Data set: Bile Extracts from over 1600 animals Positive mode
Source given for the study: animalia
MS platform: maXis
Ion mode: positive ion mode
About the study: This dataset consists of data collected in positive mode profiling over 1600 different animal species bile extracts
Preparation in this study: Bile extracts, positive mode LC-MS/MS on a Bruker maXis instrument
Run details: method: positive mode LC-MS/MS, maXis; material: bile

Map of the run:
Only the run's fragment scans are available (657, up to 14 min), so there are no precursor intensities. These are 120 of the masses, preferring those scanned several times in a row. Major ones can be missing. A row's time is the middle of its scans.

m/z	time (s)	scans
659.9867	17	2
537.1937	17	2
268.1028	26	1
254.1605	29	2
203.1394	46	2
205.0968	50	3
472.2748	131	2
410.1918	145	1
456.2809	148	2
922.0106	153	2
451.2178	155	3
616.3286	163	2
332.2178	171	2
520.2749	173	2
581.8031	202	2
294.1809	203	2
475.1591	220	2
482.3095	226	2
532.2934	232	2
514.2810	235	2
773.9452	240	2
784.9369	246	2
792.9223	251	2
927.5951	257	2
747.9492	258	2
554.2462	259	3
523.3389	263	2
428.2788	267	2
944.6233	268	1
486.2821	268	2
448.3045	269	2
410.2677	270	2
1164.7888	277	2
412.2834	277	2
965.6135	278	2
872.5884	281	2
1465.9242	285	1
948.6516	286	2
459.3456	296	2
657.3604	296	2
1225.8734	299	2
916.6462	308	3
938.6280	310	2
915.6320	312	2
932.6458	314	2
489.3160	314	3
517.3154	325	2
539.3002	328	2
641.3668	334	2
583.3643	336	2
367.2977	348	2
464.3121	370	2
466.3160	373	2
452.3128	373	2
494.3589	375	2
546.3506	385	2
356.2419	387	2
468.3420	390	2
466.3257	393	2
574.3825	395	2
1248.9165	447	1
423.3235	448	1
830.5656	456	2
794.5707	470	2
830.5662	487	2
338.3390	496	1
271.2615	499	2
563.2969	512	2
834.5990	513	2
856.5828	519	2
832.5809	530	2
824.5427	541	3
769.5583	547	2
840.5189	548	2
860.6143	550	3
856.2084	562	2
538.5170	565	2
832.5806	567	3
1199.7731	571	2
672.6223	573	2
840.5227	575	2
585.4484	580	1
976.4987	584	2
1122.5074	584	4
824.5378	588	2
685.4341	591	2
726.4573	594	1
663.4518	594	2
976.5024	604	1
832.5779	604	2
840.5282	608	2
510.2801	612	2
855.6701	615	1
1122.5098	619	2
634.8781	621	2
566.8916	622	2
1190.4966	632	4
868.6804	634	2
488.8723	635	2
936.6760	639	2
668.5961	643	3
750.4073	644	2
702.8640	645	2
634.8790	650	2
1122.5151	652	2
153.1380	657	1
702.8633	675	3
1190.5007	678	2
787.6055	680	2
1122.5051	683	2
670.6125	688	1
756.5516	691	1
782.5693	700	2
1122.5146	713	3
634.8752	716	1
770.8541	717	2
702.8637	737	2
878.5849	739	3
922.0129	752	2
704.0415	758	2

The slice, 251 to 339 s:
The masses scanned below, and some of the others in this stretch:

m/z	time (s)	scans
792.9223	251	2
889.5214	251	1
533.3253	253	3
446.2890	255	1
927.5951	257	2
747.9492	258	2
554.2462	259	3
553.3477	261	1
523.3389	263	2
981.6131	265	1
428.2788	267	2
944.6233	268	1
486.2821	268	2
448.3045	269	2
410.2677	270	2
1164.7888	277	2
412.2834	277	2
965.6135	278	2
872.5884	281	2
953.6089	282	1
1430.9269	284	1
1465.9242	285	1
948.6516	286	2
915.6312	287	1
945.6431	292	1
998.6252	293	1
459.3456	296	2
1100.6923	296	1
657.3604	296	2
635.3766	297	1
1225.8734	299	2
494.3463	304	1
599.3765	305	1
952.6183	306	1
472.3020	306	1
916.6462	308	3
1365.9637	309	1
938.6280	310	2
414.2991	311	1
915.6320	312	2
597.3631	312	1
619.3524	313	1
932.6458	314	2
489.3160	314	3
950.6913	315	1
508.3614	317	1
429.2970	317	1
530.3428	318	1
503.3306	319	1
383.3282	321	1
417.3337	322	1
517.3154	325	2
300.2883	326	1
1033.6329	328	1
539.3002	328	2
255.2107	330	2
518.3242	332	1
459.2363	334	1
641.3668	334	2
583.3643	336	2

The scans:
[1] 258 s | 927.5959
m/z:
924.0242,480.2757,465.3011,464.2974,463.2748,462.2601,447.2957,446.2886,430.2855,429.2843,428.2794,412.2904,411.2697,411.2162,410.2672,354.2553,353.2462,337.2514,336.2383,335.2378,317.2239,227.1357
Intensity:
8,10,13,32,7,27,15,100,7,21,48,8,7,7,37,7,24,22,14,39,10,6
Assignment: Ion formula probably C52H83N2O12+.
Fragment ions: m/z 335.2378 C24H31O+; m/z 410.2672 C26H36NO3+; m/z 412.2904 C19H42NO8+; m/z 428.2794 C26H38NO4+; m/z 446.2886 C26H40NO5+; m/z 447.2957 C23H43O8+; m/z 463.2748 C32H35N2O+; m/z 480.2757 C29H38NO5+

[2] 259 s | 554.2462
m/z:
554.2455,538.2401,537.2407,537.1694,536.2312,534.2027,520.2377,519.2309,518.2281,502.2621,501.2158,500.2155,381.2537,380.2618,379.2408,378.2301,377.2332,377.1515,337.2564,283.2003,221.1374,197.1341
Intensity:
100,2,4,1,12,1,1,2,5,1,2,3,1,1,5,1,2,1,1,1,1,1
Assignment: Ion formula probably C29H36N3O8+. This scan alone may not settle the call.

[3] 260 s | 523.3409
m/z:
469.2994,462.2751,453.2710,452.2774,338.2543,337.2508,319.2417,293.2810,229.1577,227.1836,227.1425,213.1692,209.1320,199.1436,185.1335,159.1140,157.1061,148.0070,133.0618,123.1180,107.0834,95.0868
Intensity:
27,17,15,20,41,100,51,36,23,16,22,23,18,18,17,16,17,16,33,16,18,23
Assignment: [M+H]+ of C28H46N2O7; probably CC(CCC(=O)NCC(=O)NCC(=O)O)C1CCC2C3C(O)CC4CC(O)CCC4(C)C3CC(O)C12C or a near isomer. Class: Steroids and steroid derivatives. This scan alone may not settle the call.
Fragment ions: m/z 95.0868 C7H11+; m/z 123.1180 C9H15+; m/z 133.0618 C4H9N2O3+; m/z 159.1140 C7H15N2O2+; m/z 185.1335 C14H17+; m/z 199.1436 C10H19N2O2+; m/z 209.1320 C16H17+; m/z 227.1425 C16H19O+; m/z 229.1577 C16H21O+; m/z 337.2508 C19H33N2O3+; m/z 452.2774 C28H38NO4+
Structure candidates for C28H46N2O7 [M+H]+, most likely first: CC(CCC(=O)NCC(=O)NCC(=O)O)C1CCC2C3C(O)CC4CC(O)CCC4(C)C3CC(O)C12C (0.37); none of these (0.63)

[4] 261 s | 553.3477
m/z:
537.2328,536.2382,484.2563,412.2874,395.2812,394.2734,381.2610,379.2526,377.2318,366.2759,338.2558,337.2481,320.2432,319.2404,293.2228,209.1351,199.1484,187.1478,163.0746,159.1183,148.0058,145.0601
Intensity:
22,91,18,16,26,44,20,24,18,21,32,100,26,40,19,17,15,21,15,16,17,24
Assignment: Likely formula C29H48N2O8 ([M+H]+, ion C29H49N2O8+).
Fragment ions: m/z 145.0601 C5H9N2O3+; m/z 159.1183 C12H15+; m/z 163.0746 C10H11O2+; m/z 187.1478 C14H19+; m/z 199.1484 C15H19+; m/z 293.2228 C17H29N2O2+; m/z 319.2404 C19H31N2O2+; m/z 320.2432 C16H34NO5+; m/z 337.2481 C19H33N2O3+; m/z 338.2558 C16H36NO6+; m/z 377.2318 C22H33O5+; m/z 394.2734 C26H36NO2+; m/z 395.2812 C23H39O5+
Structure candidates for C29H48N2O8 [M+H]+, most likely first: CC(CCC(=O)NCC(=O)NC(CO)C(=O)O)C1CCC2C3C(O)CC4CC(O)CCC4(C)C3CC(O)C12C (in silico) (0.19); none of these (0.81)

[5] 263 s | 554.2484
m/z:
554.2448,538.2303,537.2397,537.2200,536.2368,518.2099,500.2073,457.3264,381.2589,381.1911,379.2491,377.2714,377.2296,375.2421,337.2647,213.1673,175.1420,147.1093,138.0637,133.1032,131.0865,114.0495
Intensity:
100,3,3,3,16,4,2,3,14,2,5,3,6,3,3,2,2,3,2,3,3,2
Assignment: Ion formula probably C29H36N3O8+. This scan alone may not settle the call.
Fragment ions: m/z 131.0865 C10H11+; m/z 337.2647 C23H33N2+; m/z 375.2421 C25H31N2O+; m/z 381.1911 C20H29O7+; m/z 500.2073 C25H30N3O8+; m/z 536.2368 C29H34N3O7+; m/z 537.2200 C29H33N2O8+; m/z 554.2448 C29H36N3O8+ (precursor)

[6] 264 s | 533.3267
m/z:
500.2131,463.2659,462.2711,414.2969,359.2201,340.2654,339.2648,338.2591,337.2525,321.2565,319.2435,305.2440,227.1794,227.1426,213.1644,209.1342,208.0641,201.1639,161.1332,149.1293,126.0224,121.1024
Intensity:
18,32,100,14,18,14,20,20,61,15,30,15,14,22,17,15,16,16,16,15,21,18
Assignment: [M+NH4]+ of C26H45NO7S; probably Taurocholic acid, CC(CCC(=O)NCCS(=O)(=O)O)C1CCC2C3C(O)CC4CC(O)CCC4(C)C3CC(O)C12C or a near isomer. Class: Steroids and steroid derivatives.
Fragment ions: m/z 121.1024 C9H13+; m/z 126.0224 C2H8NO3S+; m/z 149.1293 C6H17N2O2+; m/z 161.1332 C12H17+; m/z 201.1639 C15H21+; m/z 208.0641 C7H14NO4S+; m/z 213.1644 C16H21+; m/z 227.1426 C16H19O+; m/z 227.1794 C17H23+; m/z 305.2440 C15H33N2O4+; m/z 339.2648 C19H35N2O3+; m/z 359.2201 C17H31N2O6+; m/z 462.2711 C26H40NO4S+; m/z 463.2659 C25H39N2O4S+
Structure candidates for C26H45NO7S [M+NH4]+, most likely first: Taurocholic acid, CC(CCC(=O)NCCS(=O)(=O)O)C1CCC2C3C(O)CC4CC(O)CCC4(C)C3CC(O)C12C (0.13); taurohyocholic acid, CC(CCC(=O)NCCS(=O)(=O)O)C1CCC2C3C(O)C(O)C4CC(O)CCC4(C)C3CCC12C (0.06); CC(CCC(=O)NCCS(=O)(=O)O)C1CCC2C3CC(O)C4CC(O)CCC4(C)C3CC(O)C12C (0.04); CC(CCC(=O)NCCS(=O)(=O)O)C1CCC2C3(O)CCC4CC(O)CCC4(C)C3CC(O)C12C (0.04); none of these (0.73)

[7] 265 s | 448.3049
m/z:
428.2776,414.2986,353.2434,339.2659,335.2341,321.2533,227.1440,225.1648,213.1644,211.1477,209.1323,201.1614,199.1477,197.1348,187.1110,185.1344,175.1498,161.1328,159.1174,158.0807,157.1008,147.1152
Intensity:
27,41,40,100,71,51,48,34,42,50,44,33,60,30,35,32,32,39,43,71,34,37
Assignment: Tentatively glycocholic acid, CC(CCC(=O)NCC(=O)O)C1CCC2C3C(O)CC4CC(O)CCC4(C)C3CC(O)C12C or a related isomer (C26H43NO6, [M+H-H2O]+). Class: Steroids and steroid derivatives.
Fragment ions: m/z 157.1008 C12H13+; m/z 158.0807 C7H12NO3+; m/z 159.1174 C12H15+; m/z 161.1328 C12H17+; m/z 187.1110 C13H15O+; m/z 199.1477 C15H19+; m/z 209.1323 C16H17+; m/z 211.1477 C16H19+; m/z 213.1644 C16H21+; m/z 225.1648 C17H21+; m/z 227.1440 C16H19O+; m/z 335.2341 C24H31O+; m/z 339.2659 C24H35O+

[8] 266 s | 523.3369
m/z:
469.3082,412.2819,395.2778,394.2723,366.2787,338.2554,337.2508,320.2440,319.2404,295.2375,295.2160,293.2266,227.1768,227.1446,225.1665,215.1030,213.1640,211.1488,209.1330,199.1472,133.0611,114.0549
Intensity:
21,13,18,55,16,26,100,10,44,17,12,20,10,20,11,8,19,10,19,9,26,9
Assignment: Level 2: C28H46N2O7 | [M+H]+ | C1(C(C)CCC(=O)NCC(=O)NCC(=O)O)CCC2C3C(O)CC4CC(O)CCC4(C)C3CC(O)C12C.
Fragment ions: m/z 114.0549 C5H8NO2+; m/z 133.0611 C4H9N2O3+ from *NCC(=O)NCC(=O)O; m/z 199.1472 C15H19+; m/z 209.1330 C16H17+; m/z 211.1488 C16H19+; m/z 213.1640 C16H21+; m/z 215.1030 C9H15N2O4+ from *C(C)CCC(=O)NCC(=O)NCC(=O)O; m/z 227.1446 C16H19O+; m/z 227.1768 C12H23N2O2+; m/z 295.2375 C17H31N2O2+; m/z 319.2404 C19H31N2O2+; m/z 337.2508 C19H33N2O3+; m/z 366.2787 C25H36NO+; m/z 394.2723 C26H36NO2+; m/z 469.3082 C28H41N2O4+

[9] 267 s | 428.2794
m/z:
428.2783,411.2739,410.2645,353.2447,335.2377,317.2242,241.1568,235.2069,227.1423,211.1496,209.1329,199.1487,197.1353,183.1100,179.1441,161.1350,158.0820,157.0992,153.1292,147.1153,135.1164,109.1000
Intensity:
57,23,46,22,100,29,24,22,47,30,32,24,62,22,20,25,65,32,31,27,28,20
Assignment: Likely formula C26H41NO6 ([M+H-2H2O]+, ion C26H38NO4+).
Fragment ions: m/z 109.1000 C8H13+; m/z 135.1164 C10H15+; m/z 147.1153 C11H15+; m/z 158.0820 C7H12NO3+; m/z 179.1441 C12H19O+; m/z 199.1487 C15H19+; m/z 209.1329 C16H17+; m/z 211.1496 C16H19+; m/z 227.1423 C16H19O+; m/z 235.2069 C16H27O+; m/z 241.1568 C17H21O+; m/z 317.2242 C24H29+; m/z 335.2377 C24H31O+; m/z 353.2447 C24H33O2+; m/z 428.2783 C26H38NO4+ (precursor)

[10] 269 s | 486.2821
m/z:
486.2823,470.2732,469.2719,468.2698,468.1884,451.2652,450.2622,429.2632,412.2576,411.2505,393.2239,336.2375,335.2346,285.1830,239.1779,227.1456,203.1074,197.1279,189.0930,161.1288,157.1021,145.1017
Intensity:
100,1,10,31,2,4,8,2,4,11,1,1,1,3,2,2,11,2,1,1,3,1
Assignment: Likely formula C26H41NO6 ([M+Na]+, ion C26H41NNaO6+). This scan alone may not settle the call.
Fragment ions: m/z 145.1017 C11H13+; m/z 157.1021 C12H13+; m/z 203.1074 C13H15O2+; m/z 336.2375 C16H34NO6+; m/z 411.2505 C24H36NaO4+; m/z 468.2698 C26H39NNaO5+; m/z 486.2823 C26H41NNaO6+ (precursor)

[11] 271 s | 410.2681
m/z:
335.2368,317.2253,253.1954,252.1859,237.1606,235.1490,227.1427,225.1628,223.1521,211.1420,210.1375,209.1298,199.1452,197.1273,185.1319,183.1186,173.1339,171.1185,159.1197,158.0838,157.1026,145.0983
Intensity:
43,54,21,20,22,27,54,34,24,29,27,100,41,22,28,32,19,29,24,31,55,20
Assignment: Ion formula probably C26H36NO3+. Possibly formed in the source.

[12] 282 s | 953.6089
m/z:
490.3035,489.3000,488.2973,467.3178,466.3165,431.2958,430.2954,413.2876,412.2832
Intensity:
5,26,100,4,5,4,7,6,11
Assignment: Ion formula C52H86N2NaO12+; adduct and structure open. Class: Steroids and steroid derivatives.

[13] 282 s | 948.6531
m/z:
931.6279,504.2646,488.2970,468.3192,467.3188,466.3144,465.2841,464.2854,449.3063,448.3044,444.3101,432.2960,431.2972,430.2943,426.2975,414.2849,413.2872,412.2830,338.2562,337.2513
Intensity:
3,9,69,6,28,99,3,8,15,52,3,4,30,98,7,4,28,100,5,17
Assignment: Ion formula probably C52H90N3O12+. This ion alone may not settle the call.
Fragment ions: m/z 464.2854 C22H42NO9+

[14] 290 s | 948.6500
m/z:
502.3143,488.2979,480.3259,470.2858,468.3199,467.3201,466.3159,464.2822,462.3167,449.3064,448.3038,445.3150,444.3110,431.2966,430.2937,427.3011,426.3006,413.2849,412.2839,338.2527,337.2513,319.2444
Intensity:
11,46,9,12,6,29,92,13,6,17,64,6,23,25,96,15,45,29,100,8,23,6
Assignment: Ion formula C52H90N3O12+; adduct and structure open. This ion alone may not settle the call.
Fragment ions: m/z 319.2444 C24H31+; m/z 426.3006 C27H40NO3+; m/z 444.3110 C27H42NO4+

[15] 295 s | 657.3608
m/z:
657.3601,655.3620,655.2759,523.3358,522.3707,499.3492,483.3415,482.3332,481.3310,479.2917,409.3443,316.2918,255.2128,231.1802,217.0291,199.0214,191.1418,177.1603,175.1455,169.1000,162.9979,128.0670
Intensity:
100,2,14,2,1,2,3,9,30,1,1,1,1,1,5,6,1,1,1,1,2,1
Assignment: Ion formula probably C35H54NaO10+.
Fragment ions: m/z 199.0214 C6H8NaO6+; m/z 483.3415 C29H48NaO4+; m/z 523.3358 C31H48NaO5+; m/z 657.3601 C35H54NaO10+ (precursor)

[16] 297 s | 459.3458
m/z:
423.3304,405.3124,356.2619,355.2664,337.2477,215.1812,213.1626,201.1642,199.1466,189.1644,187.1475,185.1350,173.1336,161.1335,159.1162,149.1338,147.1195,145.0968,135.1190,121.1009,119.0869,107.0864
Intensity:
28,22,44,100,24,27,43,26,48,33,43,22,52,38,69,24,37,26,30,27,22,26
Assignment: Ion formula probably C29H47O4+. This scan alone may not settle the call.
Fragment ions: m/z 107.0864 C8H11+; m/z 119.0869 C9H11+; m/z 121.1009 C9H13+; m/z 149.1338 C11H17+; m/z 159.1162 C12H15+; m/z 161.1335 C12H17+; m/z 173.1336 C13H17+; m/z 187.1475 C14H19+; m/z 189.1644 C14H21+; m/z 199.1466 C15H19+; m/z 201.1642 C15H21+; m/z 213.1626 C16H21+; m/z 215.1812 C16H23+; m/z 355.2664 C24H35O2+; m/z 405.3124 C29H41O+

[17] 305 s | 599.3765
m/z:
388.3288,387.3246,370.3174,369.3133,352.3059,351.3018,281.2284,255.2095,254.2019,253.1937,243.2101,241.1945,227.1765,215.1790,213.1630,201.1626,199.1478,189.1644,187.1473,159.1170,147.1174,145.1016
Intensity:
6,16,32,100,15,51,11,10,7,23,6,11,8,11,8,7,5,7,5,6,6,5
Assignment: Likely formula C32H54O10 ([M+H]+, ion C32H55O10+).
Fragment ions: m/z 145.1016 C11H13+; m/z 147.1174 C11H15+; m/z 159.1170 C12H15+; m/z 187.1473 C14H19+; m/z 189.1644 C14H21+; m/z 199.1478 C15H19+; m/z 201.1626 C15H21+; m/z 213.1630 C16H21+; m/z 215.1790 C16H23+; m/z 241.1945 C18H25+; m/z 243.2101 C18H27+; m/z 253.1937 C19H25+; m/z 255.2095 C19H27+; m/z 281.2284 C21H29+; m/z 369.3133 C26H41O+; m/z 387.3246 C26H43O2+

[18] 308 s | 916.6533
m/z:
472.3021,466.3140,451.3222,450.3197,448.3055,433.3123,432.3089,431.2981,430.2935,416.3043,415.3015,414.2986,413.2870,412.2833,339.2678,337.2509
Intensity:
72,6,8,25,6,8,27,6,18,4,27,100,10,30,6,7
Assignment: Ion formula probably C52H90N3O10+. This ion alone may not settle the call.
Fragment ions: m/z 339.2678 C24H35O+

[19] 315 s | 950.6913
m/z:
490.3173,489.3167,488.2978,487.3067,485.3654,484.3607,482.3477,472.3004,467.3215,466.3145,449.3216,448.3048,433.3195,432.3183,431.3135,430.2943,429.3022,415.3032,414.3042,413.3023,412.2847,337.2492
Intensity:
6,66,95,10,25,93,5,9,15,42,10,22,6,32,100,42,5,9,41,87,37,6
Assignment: Ion formula C54H96NO12+; adduct and structure open. This ion alone may not settle the call.
Fragment ions: m/z 412.2847 C26H38NO3+; m/z 413.3023 C27H41O3+; m/z 429.3022 C27H41O4+; m/z 430.2943 C26H40NO4+; m/z 431.3135 C27H43O4+; m/z 448.3048 C26H42NO5+; m/z 449.3216 C34H41+; m/z 467.3215 C23H47O9+; m/z 472.3004 C35H38N+; m/z 482.3477 C27H48NO6+; m/z 487.3067 C29H43O6+

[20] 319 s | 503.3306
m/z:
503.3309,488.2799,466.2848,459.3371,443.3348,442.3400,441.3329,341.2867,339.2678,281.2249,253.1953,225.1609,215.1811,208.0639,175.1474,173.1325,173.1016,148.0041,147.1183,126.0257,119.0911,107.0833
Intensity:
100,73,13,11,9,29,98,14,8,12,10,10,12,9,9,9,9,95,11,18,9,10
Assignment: By mass alone: 173.1325 C13H17+. Formula: undetermined. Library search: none.

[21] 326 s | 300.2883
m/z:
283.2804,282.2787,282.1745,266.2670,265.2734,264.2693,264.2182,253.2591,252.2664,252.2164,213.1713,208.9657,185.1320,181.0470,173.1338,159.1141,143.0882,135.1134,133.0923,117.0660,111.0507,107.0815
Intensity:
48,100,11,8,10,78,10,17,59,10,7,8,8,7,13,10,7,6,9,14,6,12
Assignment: Likely formula C18H37NO2 ([M+H]+, ion C18H38NO2+).
Fragment ions: m/z 252.2664 C17H34N+; m/z 264.2693 C18H34N+; m/z 282.2787 C18H36NO+

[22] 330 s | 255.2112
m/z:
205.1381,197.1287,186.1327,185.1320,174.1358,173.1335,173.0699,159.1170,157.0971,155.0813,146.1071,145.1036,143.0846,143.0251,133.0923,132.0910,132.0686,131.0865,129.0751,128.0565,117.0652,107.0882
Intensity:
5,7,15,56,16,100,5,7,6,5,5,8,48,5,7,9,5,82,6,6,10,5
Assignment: Formula candidates: C19H27+ 0.74. Under C19H27+: assigned ions: 185.1320 C14H17+, 173.1335 C13H17+, 159.1170 C12H15+, 143.0846 C11H11+, 131.0865 C10H11+. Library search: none.

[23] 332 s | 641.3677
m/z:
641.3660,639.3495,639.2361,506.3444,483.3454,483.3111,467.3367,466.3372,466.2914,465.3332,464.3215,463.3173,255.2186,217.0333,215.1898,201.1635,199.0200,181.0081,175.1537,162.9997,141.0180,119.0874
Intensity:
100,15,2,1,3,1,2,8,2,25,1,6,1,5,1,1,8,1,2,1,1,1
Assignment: Likely formula C35H54O9 ([M+Na]+, ion C35H54NaO9+). This scan alone may not settle the call.
Fragment ions: m/z 141.0180 C6H5O4+; m/z 162.9997 C6H4NaO4+; m/z 199.0200 C6H8NaO6+; m/z 465.3332 C29H46NaO3+; m/z 641.3660 C35H54NaO9+ (precursor)
Structure candidates for C35H54O9 [M+Na]+, most likely first: CC1(C)CCC2C(=O)CC3(C)C(=CCC4C5(C)CCC(OC6OC(C(=O)O)C(O)C(O)C6O)C(C)(CO)C5CCC43C)C2C1 (0.17); CC1(C)CCC2(O)C(=O)CC3(C)C(=CCC4C5(C)CCC(OC6OC(C(=O)O)C(O)C(O)C6O)C(C)(C)C5CCC43C)C2C1 (0.11); none of these (0.72)

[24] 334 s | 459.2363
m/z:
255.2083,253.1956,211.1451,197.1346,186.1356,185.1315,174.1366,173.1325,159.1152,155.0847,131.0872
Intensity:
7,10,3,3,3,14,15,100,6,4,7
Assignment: Ion formula probably C26H35O7+.
Fragment ions: m/z 173.1325 C13H17+; m/z 185.1315 C14H17+; m/z 253.1956 C19H25+

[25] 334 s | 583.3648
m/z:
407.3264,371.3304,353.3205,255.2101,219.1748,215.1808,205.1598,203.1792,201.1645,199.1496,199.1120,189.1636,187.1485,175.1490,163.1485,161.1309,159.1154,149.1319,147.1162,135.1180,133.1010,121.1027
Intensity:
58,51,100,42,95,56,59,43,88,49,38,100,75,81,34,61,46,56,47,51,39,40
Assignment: By mass alone: 163.1485 C12H19+, 135.1180 C10H15+, 121.1027 C9H13+. Formula: undetermined. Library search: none. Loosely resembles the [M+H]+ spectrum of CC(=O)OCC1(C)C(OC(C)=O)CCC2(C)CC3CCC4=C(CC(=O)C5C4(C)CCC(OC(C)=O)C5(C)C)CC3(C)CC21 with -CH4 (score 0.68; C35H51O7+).

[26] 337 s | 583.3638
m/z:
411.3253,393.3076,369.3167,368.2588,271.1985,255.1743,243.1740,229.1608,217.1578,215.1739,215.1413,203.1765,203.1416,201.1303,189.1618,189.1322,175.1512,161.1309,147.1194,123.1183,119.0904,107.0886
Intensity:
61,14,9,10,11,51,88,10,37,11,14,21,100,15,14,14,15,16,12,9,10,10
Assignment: By mass alone: 123.1183 C9H15+. Formula: undetermined. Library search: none.

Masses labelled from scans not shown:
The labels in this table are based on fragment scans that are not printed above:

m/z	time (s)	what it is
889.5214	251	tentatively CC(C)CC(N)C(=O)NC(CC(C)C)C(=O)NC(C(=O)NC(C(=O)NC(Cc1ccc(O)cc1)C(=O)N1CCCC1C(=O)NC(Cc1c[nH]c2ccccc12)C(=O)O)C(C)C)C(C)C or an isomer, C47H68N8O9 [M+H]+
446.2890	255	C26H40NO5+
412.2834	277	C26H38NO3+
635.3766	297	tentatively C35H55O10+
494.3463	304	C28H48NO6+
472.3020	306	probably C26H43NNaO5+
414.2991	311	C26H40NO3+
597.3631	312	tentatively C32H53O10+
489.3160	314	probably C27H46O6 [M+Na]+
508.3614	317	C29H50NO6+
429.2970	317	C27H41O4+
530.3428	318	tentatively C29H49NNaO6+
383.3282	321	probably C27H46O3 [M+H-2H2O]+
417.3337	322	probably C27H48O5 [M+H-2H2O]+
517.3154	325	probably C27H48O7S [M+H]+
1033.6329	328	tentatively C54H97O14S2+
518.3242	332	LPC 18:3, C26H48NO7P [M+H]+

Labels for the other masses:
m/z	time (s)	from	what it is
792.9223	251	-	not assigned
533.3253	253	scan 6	likely Taurocholic acid or an isomer, C26H45NO7S [M+NH4]+
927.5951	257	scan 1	tentatively C52H83N2O12+
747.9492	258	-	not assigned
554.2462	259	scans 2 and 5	tentatively C29H36N3O8+
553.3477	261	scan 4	probably C29H48N2O8 [M+H]+
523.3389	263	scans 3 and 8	likely CC(CCC(=O)NCC(=O)NCC(=O)O)C1CCC2C3C(O)CC4CC(O)CCC4(C)C3CC(O)C12C or an isomer, C28H46N2O7 [M+H]+
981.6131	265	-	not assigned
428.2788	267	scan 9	probably C26H41NO6 [M+H-2H2O]+
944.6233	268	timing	probably [2M+NH4]+ of the molecule that gives 486.2821 (C26H41NO6)
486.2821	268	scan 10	probably C26H41NO6 [M+Na]+
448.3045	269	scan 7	tentatively glycocholic acid or an isomer, C26H43NO6 [M+H-H2O]+
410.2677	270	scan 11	tentatively C26H36NO3+
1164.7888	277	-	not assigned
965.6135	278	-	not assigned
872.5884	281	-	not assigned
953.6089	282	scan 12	C52H86N2NaO12+
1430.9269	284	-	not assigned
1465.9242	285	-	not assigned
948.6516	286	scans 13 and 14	tentatively C52H90N3O12+
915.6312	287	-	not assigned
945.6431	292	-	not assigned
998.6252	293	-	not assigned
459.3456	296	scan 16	tentatively C29H47O4+
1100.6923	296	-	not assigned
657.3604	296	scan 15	tentatively C35H54NaO10+
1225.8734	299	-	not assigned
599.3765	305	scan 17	probably C32H54O10 [M+H]+
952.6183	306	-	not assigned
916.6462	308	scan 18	tentatively C52H90N3O10+
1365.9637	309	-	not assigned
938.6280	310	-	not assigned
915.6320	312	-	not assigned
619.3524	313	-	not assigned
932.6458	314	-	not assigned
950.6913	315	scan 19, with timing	probably [2M+NH4]+ of the molecule that gives 489.3160 (C27H46O6)
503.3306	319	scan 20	not assigned
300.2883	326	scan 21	probably C18H37NO2 [M+H]+
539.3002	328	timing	probably [M+Na]+ of the molecule that gives 517.3154 (C27H48O7S)
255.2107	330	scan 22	not assigned
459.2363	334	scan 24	tentatively C26H35O7+
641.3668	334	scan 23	probably C35H54O9 [M+Na]+
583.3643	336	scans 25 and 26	not assigned

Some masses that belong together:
- At 268 s, 2 masses probably come from one molecule, C26H41NO6: 486.2821 [M+Na]+ and 944.6233 [2M+NH4]+.
- At 314 s, 2 masses probably come from one molecule, C27H46O6: 489.3160 [M+Na]+ and 950.6913 [2M+NH4]+.
- At 325 s, 2 masses probably come from one molecule, C27H48O7S: 517.3154 [M+H]+ and 539.3002 [M+Na]+.